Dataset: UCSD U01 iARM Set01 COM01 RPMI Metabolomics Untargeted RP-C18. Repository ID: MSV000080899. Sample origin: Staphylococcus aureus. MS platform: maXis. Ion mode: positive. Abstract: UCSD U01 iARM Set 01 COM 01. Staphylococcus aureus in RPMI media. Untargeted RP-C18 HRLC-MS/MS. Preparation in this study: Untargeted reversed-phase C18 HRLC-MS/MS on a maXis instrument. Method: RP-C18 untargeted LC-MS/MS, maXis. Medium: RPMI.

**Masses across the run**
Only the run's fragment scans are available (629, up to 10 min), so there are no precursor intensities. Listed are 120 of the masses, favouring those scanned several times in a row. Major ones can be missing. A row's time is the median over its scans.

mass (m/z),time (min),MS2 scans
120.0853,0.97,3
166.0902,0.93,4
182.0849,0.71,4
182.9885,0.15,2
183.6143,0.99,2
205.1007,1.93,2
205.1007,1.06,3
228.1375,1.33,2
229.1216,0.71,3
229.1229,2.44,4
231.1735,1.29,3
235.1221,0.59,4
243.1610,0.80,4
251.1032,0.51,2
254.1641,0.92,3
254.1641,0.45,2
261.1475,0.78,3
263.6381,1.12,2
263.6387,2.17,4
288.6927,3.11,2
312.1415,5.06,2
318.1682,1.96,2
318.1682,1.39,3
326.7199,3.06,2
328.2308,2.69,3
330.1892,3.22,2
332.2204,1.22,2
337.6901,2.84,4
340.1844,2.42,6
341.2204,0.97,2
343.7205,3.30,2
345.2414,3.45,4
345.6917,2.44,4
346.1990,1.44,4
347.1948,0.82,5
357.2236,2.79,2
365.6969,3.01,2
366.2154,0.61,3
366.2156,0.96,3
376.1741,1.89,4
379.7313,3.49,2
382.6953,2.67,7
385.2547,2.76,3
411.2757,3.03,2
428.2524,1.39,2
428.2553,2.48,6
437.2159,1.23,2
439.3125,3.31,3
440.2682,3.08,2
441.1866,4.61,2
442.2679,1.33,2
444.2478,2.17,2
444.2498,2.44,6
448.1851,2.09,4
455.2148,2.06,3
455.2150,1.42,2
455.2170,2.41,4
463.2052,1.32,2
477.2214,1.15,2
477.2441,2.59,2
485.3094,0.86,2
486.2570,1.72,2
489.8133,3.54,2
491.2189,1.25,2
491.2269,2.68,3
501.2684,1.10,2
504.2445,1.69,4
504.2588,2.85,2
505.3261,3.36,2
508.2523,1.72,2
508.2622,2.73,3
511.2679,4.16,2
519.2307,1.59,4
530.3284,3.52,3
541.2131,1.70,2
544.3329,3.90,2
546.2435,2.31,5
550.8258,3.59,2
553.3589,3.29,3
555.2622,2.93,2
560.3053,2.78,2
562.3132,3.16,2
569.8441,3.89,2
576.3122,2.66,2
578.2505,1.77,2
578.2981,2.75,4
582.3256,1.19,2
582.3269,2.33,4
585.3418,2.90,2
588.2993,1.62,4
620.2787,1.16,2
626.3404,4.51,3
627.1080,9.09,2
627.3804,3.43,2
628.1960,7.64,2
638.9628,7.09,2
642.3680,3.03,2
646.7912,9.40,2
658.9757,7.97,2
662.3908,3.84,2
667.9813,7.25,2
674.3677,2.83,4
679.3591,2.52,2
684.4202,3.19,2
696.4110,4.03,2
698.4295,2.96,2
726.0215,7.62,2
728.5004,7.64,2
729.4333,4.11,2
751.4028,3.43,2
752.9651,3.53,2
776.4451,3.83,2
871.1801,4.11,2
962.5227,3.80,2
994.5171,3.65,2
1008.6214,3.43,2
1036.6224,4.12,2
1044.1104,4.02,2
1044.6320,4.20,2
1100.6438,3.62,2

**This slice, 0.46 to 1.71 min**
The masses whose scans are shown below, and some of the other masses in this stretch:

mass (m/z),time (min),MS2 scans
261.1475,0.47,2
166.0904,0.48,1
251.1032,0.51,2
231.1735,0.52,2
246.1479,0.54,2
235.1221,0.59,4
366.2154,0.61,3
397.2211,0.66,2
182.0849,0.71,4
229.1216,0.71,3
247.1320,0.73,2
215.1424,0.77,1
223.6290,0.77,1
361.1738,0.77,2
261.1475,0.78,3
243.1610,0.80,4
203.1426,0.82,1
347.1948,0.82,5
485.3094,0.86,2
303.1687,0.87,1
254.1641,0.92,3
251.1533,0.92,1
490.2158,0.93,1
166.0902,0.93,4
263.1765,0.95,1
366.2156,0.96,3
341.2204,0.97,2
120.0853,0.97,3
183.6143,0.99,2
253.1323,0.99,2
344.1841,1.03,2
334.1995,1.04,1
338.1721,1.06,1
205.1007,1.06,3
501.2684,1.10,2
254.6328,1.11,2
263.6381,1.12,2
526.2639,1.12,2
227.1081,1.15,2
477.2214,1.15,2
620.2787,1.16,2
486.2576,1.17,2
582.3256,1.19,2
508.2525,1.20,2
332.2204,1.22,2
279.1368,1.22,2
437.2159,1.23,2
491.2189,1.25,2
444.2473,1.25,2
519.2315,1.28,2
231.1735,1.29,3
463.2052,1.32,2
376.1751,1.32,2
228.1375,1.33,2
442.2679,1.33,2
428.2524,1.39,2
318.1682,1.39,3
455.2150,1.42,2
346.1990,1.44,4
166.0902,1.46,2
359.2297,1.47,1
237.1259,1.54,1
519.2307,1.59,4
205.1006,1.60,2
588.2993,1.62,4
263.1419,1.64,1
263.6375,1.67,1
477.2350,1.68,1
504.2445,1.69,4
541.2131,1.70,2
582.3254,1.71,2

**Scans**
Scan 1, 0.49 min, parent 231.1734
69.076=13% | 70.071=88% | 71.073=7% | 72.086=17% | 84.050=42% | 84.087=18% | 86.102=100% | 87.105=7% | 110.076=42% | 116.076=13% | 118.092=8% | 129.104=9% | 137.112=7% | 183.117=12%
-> Ion formula probably C11H23N2O3+. The call may need more than this one scan. Much of the strong signal is not assigned to this ion.

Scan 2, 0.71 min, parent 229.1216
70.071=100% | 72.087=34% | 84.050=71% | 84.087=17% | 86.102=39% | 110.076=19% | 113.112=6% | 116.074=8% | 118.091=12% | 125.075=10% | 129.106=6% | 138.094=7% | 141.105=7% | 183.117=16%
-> Precursor loses CH2O2 to 183.117. Ion formula probably C10H17N2O4+. The call may need more than this one scan. Much of the strong signal is not assigned to this ion.

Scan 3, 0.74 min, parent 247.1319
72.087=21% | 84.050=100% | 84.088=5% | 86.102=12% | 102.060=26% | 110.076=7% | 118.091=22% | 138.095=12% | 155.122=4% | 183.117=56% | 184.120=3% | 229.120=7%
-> Precursor loses CH2O2 + H2O to 183.117. Ion formula probably C15H19O3+. The call may need more than this one scan. Much of the strong signal is not assigned to this ion.

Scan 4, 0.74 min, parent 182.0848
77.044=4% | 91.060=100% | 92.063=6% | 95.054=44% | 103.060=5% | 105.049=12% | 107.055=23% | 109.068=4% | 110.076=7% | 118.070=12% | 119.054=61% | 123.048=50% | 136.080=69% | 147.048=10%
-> Precursor loses CH2O2 to 136.080, CH2O2 + H2O to 118.070.

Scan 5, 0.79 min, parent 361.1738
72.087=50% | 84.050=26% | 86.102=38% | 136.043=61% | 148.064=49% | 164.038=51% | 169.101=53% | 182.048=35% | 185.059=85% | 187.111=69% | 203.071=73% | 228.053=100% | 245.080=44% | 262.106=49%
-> Ion formula probably C14H25N4O7+. (p = 0.54).
Possible structures for C14H24N4O7 [M+H]+ (probability): Val-Asn-Glu, CC(C)C(N)C(=O)NC(CC(N)=O)C(=O)NC(CCC(=O)O)C(=O)O (28%); something else (72%)

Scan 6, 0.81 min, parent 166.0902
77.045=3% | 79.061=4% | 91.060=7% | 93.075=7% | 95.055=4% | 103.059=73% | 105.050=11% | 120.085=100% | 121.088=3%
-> Precursor loses CH2O2 to 120.085. Ranked ion formulas (unconfirmed): C6H16NO2S+ 0.59. If right, neutral C6H15NO2S, [M+H]+.

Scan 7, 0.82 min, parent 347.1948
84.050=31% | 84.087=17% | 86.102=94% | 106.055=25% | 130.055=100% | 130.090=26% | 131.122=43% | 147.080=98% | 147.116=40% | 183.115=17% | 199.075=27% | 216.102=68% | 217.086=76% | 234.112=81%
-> Likely formula C14H26N4O6 ([M+H]+, ion C14H27N4O6+). (p = 0.78)

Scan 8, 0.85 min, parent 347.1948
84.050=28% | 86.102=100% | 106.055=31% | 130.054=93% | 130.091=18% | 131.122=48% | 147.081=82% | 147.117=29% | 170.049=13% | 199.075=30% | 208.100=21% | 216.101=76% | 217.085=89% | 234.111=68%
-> Likely formula C14H26N4O6 ([M+H]+, ion C14H27N4O6+). (p = 0.78)

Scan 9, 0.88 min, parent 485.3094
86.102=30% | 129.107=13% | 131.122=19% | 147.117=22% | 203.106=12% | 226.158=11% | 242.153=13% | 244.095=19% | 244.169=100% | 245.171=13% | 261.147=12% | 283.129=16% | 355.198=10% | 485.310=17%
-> Likely formula C22H40N6O6 ([M+H]+, ion C22H41N6O6+). (p = 0.75)

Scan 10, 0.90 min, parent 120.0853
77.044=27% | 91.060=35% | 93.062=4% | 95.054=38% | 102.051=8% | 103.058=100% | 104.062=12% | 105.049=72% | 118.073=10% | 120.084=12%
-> Precursor loses NH3 to 103.058. Ion formula probably C5H14NS+. The call may need more than this one scan. Much of the strong signal is not assigned to this ion.

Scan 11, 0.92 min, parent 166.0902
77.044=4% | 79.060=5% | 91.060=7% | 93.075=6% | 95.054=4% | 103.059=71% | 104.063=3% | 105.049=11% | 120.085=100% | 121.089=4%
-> Precursor loses CH2O2 to 120.085. Ranked ion formulas (unconfirmed): C6H16NO2S+ 0.59. If right, neutral C6H15NO2S, [M+H]+.

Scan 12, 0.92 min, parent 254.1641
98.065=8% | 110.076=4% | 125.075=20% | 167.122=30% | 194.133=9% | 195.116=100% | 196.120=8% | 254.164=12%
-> The ion is C11H20N5O2+. This scan alone may not settle the call. Much of the strong signal is not assigned to this ion.

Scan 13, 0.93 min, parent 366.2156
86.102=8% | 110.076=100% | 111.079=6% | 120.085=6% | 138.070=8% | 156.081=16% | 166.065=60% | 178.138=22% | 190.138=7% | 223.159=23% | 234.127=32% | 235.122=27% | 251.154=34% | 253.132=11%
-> Ion formula probably C17H28N5O4+. The call may need more than this one scan. (p = 0.71).
Possible structures for C17H27N5O4 [M+H]+ (probability): CCC(C)C(NC(=O)C1CCCN1)C(=O)NC(Cc1cnc[nH]1)C(=O)O (11%); CC(C)CC(NC(=O)C1CCCN1)C(=O)NC(Cc1cnc[nH]1)C(=O)O (5%); something else (84%)

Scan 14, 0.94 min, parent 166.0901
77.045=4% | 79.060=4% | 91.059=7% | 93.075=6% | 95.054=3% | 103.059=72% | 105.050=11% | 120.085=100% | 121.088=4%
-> Precursor loses CH2O2 to 120.085. Ranked ion formulas (unconfirmed): C6H16NO2S+ 0.75. If right, neutral C6H15NO2S, [M+H]+.

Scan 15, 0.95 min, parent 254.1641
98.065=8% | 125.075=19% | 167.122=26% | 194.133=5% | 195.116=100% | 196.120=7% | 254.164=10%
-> The ion is C11H20N5O2+. This scan alone may not settle the call. Much of the strong signal is not assigned to this ion.

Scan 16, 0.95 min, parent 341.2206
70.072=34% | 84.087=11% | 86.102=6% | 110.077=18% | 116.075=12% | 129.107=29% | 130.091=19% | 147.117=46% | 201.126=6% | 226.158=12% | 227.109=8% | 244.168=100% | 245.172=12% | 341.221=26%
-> [M+H]+ of C16H28N4O4; probably prolylprolyllysine, NCCCCC(NC(=O)C1CCCN1C(=O)C1CCCN1)C(=O)O or a near isomer. (p = 0.79).
Possible structures for C16H28N4O4 [M+H]+ (probability): prolylprolyllysine, NCCCCC(NC(=O)C1CCCN1C(=O)C1CCCN1)C(=O)O (38%); something else (62%)

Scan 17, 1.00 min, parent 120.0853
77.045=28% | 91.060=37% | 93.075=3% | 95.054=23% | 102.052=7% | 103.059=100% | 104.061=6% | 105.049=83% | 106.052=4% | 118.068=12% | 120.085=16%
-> Precursor loses NH3 to 103.059. Ion formula probably C5H14NS+. The call may need more than this one scan. Much of the strong signal is not assigned to this ion.

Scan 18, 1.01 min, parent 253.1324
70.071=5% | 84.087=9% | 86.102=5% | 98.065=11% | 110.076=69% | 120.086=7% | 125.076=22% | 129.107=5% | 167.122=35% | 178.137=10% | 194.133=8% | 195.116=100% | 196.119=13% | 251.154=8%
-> Ion formula probably C11H17N4O3+. The call may need more than this one scan. Much of the strong signal is not assigned to this ion.

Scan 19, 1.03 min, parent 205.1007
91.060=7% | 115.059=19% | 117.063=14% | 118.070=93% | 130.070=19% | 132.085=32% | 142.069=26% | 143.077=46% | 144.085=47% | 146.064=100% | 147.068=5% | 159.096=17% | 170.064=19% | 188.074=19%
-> Precursor loses NH3 to 188.074, H2O + NH3 to 170.064, CH2O2 to 159.096, C2H5NO2 to 130.070. Likely formula C11H12N2O2 ([M+H]+, ion C11H13N2O2+). Much of the strong signal is not assigned to this ion.

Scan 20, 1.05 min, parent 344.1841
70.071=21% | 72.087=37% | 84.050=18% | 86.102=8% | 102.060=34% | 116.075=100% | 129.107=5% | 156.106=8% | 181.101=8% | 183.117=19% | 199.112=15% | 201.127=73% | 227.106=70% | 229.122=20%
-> Ion formula probably C15H26N3O6+. Much of the strong signal is not assigned to this ion.

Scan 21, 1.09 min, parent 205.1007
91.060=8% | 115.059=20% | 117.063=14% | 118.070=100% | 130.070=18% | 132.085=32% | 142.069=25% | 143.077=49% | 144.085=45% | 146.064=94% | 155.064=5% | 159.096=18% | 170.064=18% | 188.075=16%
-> Precursor loses NH3 to 188.075, H2O + NH3 to 170.064, CH2O2 to 159.096, C2H5NO2 to 130.070. Likely formula C11H12N2O2 ([M+H]+, ion C11H13N2O2+). Much of the strong signal is not assigned to this ion.

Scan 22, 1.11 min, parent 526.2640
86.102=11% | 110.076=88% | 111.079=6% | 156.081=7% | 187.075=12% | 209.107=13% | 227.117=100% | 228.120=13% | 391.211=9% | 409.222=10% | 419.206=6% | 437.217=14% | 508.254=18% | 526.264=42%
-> Precursor loses H2O to 508.254. [M+H]+ of C22H35N7O8; a weak lead is CC(C)CC(NC(=O)CNC(=O)C(N)CCC(=O)O)C(=O)NC(Cc1cnc[nH]1)C(=O)NC(C)C(=O)O or something close to it. This scan alone may not settle the call. (p = 0.51).
Possible structures for C22H35N7O8 [M+H]+ (probability): CC(C)CC(NC(=O)CNC(=O)C(N)CCC(=O)O)C(=O)NC(Cc1cnc[nH]1)C(=O)NC(C)C(=O)O (22%); CCC(C)C(NC(=O)CNC(=O)C(N)CCC(=O)O)C(=O)NC(Cc1cnc[nH]1)C(=O)NC(C)C(=O)O (in silico) (3%); something else (75%)

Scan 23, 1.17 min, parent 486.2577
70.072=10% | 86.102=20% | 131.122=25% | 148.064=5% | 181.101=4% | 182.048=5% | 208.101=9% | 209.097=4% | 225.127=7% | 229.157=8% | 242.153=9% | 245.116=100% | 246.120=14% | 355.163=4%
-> Ion formula probably C21H36N5O8+. (p = 0.54)

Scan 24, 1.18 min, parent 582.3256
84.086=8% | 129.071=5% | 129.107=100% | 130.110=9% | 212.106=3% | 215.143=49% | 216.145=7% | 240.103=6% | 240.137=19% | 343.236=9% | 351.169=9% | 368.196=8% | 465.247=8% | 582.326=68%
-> Likely formula C26H43N7O8 ([M+H]+, ion C26H44N7O8+).

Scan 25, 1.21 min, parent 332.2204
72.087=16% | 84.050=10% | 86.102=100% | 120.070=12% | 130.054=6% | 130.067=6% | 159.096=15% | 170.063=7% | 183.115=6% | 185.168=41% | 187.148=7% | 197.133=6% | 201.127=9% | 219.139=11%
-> Ion formula probably C15H30N3O5+. Much of the strong signal is not assigned to this ion.

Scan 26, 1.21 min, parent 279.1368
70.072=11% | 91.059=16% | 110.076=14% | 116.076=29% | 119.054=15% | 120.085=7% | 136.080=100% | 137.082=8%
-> Ion formula probably C14H19N2O4+. The call may need more than this one scan. Much of the strong signal is not assigned to this ion.

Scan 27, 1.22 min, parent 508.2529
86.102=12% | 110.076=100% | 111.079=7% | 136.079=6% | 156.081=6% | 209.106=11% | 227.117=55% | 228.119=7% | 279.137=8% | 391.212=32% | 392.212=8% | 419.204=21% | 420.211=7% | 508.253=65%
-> Comes out with scan 22, and together they fit one molecule, C22H35N7O8, as [M+H]+ there and [M+H-H2O]+ here. So this ion is probably C22H34N7O7+.

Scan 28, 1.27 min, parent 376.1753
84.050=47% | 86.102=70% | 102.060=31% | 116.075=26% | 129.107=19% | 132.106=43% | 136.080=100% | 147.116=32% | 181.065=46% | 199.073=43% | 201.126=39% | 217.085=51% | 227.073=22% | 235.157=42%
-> Precursor loses C2H8NO4P to 235.157.

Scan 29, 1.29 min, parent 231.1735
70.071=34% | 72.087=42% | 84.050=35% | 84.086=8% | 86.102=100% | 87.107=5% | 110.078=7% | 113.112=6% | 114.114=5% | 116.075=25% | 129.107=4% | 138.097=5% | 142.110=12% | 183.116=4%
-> Ion formula probably C11H23N2O3+. The call may need more than this one scan. Much of the strong signal is not assigned to this ion.

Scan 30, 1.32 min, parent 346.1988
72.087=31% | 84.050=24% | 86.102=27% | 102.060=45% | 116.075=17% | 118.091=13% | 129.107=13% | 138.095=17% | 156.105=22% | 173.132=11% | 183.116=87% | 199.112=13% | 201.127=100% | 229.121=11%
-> Ion formula probably C15H28N3O6+. The call may need more than this one scan.

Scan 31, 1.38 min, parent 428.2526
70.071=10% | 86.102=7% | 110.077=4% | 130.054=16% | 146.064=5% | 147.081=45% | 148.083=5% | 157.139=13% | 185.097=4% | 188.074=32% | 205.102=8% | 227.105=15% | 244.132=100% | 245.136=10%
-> Ion formula probably C19H34N5O6+. (p = 0.62).
Possible structures for C19H33N5O6 [M+H]+ (probability): CCC(C)C(NC(=O)C(C)N)C(=O)N1CCCC1C(=O)NC(CCC(N)=O)C(=O)O (in silico) (9%); CC(C)CC(NC(=O)C(C)N)C(=O)N1CCCC1C(=O)NC(CCC(N)=O)C(=O)O (in silico) (4%); something else (87%)

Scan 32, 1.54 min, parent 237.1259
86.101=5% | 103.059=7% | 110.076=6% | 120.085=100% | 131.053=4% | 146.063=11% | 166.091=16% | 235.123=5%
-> Precursor loses C3H9NO2 to 146.063. Ranked ion formulas (unconfirmed): C9H21N2O3S+ 0.16.

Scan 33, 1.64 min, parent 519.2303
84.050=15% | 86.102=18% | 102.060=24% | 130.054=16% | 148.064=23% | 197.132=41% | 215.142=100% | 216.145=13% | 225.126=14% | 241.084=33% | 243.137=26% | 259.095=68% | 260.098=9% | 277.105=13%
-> Likely formula C21H34N4O11 ([M+H]+, ion C21H35N4O11+). This scan alone may not settle the call. (p = 0.90).
Possible structures for C21H34N4O11 [M+H]+ (probability): CC(C)CC(NC(=O)C(N)CCC(=O)O)C(=O)NC(CCC(=O)O)C(=O)NC(CCC(=O)O)C(=O)O (in silico) (13%); something else (87%)

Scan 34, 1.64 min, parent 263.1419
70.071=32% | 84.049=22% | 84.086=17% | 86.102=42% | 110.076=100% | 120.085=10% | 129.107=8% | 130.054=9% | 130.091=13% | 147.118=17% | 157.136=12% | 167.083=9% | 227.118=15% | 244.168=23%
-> Ion formula probably C11H23N2O3S+. The call may need more than this one scan. Much of the strong signal is not assigned to this ion.

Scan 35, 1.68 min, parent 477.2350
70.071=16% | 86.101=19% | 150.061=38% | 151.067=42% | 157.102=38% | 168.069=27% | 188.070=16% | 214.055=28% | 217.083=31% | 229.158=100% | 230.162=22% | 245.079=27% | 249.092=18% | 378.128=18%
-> Ion formula probably C20H37N4O7S+. This scan alone may not settle the call. (p = 0.74)

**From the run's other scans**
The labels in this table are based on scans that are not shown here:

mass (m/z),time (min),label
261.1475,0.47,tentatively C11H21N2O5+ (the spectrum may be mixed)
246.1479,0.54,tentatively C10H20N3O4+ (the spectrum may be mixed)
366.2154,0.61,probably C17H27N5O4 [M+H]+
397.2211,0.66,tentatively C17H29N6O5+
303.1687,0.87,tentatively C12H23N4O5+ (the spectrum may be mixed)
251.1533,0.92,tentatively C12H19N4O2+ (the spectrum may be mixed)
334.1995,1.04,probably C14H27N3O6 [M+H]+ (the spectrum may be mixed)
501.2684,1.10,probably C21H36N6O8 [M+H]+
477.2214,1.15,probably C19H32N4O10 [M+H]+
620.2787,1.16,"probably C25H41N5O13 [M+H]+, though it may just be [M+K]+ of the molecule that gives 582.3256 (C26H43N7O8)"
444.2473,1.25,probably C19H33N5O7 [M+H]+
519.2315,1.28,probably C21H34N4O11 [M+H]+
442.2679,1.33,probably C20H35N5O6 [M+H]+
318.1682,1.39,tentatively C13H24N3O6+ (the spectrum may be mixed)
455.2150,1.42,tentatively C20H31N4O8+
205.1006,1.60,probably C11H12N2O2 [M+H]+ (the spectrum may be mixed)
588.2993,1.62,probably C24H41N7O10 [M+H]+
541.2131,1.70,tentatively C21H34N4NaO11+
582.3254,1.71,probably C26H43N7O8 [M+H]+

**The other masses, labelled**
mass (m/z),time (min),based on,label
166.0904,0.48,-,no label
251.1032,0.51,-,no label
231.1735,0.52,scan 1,tentatively C11H23N2O3+ (the spectrum may be mixed)
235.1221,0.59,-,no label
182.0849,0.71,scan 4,no label
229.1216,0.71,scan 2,tentatively C10H17N2O4+ (the spectrum may be mixed)
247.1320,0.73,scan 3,tentatively C15H19O3+ (the spectrum may be mixed)
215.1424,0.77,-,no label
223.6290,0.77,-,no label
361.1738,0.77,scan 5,tentatively C14H25N4O7+
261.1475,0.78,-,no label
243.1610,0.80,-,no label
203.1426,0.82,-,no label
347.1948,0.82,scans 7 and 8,probably C14H26N4O6 [M+H]+
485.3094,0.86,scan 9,probably C22H40N6O6 [M+H]+
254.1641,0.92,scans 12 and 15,probably C11H20N5O2+ (the spectrum may be mixed)
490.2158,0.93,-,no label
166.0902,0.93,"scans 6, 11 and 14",no label
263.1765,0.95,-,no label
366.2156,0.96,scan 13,tentatively C17H28N5O4+
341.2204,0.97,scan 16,"likely prolylprolyllysine or an isomer, C16H28N4O4 [M+H]+"
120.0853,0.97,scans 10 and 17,tentatively C5H14NS+ (the spectrum may be mixed)
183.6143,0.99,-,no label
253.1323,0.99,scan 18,tentatively C11H17N4O3+ (the spectrum may be mixed)
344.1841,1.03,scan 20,tentatively C15H26N3O6+ (the spectrum may be mixed)
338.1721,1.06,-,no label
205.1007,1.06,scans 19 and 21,probably C11H12N2O2 [M+H]+ (the spectrum may be mixed)
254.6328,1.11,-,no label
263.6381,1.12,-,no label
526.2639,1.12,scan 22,"tentatively CC(C)CC(NC(=O)CNC(=O)C(N)CCC(=O)O)C(=O)NC(Cc1cnc[nH]1)C(=O)NC(C)C(=O)O or an isomer, C22H35N7O8 [M+H]+"
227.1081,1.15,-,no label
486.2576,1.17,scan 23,tentatively C21H36N5O8+
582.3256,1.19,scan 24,probably C26H43N7O8 [M+H]+
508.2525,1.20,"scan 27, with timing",probably [M+H-H2O]+ of the molecule that gives 526.2639 (C22H35N7O8)
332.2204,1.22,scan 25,tentatively C15H30N3O5+ (the spectrum may be mixed)
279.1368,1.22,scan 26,tentatively C14H19N2O4+ (the spectrum may be mixed)
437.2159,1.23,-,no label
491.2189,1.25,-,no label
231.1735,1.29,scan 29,tentatively C11H23N2O3+ (the spectrum may be mixed)
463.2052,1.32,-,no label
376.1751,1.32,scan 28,no label
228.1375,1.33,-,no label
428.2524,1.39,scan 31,tentatively C19H34N5O6+
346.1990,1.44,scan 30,tentatively C15H28N3O6+
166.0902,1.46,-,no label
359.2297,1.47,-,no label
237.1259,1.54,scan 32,no label
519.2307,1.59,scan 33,probably C21H34N4O11 [M+H]+
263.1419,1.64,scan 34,tentatively C11H23N2O3S+ (the spectrum may be mixed)
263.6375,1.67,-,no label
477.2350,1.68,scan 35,tentatively C20H37N4O7S+
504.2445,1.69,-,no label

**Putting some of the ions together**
- At 1.12 min, 2 masses probably come from one molecule, tentatively CC(C)CC(NC(=O)CNC(=O)C(N)CCC(=O)O)C(=O)NC(Cc1cnc[nH]1)C(=O)NC(C)C(=O)O or an isomer (C22H35N7O8): 526.2639 [M+H]+ and 508.2525 [M+H-H2O]+.